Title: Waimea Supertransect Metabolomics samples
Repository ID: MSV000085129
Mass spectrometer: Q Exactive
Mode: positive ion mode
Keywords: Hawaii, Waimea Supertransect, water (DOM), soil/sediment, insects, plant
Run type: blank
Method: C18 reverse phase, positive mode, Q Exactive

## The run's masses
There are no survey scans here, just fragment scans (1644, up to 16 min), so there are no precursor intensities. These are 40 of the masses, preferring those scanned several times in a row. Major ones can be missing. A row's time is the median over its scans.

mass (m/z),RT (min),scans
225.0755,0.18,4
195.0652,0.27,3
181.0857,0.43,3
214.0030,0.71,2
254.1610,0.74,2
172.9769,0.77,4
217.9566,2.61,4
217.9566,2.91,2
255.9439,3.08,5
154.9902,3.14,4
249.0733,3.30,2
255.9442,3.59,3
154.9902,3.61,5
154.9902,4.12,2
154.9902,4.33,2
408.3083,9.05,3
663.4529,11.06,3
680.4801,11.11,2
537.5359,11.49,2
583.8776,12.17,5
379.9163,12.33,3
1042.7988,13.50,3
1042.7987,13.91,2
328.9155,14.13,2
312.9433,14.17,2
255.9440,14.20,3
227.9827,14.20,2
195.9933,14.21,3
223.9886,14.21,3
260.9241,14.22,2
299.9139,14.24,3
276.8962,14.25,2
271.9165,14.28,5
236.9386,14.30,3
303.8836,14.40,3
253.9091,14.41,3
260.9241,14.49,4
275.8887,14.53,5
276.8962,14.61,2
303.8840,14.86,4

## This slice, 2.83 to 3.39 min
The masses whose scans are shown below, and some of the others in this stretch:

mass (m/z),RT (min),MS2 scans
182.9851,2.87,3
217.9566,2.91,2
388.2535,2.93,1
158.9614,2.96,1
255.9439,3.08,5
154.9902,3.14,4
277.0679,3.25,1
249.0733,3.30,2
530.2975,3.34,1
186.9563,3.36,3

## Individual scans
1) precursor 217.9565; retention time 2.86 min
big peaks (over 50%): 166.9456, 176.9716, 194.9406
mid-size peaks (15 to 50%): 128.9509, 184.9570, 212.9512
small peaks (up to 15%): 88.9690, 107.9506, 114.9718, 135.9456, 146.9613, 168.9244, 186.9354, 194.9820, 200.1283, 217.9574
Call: Likely inorganic or metal-containing ion. (p = 0.80)

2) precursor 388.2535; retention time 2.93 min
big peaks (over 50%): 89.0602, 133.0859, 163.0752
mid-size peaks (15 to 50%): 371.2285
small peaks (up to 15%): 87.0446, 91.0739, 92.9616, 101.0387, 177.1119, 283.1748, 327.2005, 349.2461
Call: Likely Octaethylene glycol, OCCOCCOCCOCCOCCOCCOCCOCCO (C16H34O9, [M+NH4]+). (p = 0.88). Class: Organooxygen compounds.
Possible structures for C16H34O9 [M+NH4]+ (probability):
  Octaethylene glycol, OCCOCCOCCOCCOCCOCCOCCOCCO, p=0.88
  other, p=0.12
Assigned peaks:
  371.2285 = C16H35O9+
  283.1748 = C12H27O7+ (piece *OCCOCCOCCOCCOCCOCCO)
  177.1119 = C8H17O4+ (piece *CCOCCOCCOCCO)
  163.0752 = C10H11O2+
  133.0859 = C6H13O3+ (piece *CCOCCOCCO)
  89.0602 = C4H9O2+ (piece *CCOCCO)
  87.0446 = C4H7O2+

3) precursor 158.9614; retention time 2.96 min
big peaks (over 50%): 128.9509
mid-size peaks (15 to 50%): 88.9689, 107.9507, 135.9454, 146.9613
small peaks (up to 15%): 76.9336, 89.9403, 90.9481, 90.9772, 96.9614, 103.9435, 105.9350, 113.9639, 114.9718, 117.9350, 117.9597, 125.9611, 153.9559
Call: Likely salt cluster ion. (p = 0.80)

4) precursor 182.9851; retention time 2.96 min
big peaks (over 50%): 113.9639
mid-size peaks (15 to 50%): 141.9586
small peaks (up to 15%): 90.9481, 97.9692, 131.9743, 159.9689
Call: Likely inorganic or metal-containing ion. (p = 0.80)

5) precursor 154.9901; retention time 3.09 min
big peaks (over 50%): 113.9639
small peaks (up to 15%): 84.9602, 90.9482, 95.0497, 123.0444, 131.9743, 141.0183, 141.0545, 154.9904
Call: Probably not a sample metabolite as such: iron adduct ion, FeC4H7N2O+. (p = 0.86)

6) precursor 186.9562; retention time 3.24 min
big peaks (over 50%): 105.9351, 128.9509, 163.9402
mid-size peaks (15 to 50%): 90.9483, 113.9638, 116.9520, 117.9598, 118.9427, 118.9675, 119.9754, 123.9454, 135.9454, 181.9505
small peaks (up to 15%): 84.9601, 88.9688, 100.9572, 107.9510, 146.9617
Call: Likely inorganic or metal-containing ion. (p = 0.80)

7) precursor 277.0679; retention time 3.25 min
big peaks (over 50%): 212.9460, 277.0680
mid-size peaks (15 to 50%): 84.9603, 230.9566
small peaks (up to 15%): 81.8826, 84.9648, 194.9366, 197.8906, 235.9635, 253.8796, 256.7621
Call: Ion formula probably C12H14NaO6+. Another ion of the same compound would help confirm this.

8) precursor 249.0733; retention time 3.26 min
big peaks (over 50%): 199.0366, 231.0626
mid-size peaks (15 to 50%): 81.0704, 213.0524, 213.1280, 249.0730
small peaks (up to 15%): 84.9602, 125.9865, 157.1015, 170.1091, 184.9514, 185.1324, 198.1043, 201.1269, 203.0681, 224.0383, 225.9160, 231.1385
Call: Ion formula probably C11H14NaO5+. Another ion of the same compound would help confirm this. (p = 0.88).
Assigned peaks:
  249.0730 = precursor
  231.0626 = C11H12NaO4+
  203.0681 = C10H12NaO3+
  81.0704 = C6H9+

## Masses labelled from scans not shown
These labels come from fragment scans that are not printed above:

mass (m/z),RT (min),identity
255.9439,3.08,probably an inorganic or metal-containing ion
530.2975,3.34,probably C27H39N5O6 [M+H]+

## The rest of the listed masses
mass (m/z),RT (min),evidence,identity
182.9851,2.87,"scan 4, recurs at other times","probably an inorganic or metal-containing ion (perhaps background, or a peak's tail)"
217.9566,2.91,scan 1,probably an inorganic or metal-containing ion
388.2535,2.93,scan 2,"likely Octaethylene glycol, C16H34O9 [M+NH4]+, usually a lab contaminant"
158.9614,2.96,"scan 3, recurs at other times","probably a salt cluster ion (perhaps background, or a peak's tail)"
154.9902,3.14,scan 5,probably an iron adduct ion
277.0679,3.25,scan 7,tentatively C12H14NaO6+
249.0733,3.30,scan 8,tentatively C11H14NaO5+
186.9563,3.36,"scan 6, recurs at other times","probably an inorganic or metal-containing ion (perhaps background, or a peak's tail)"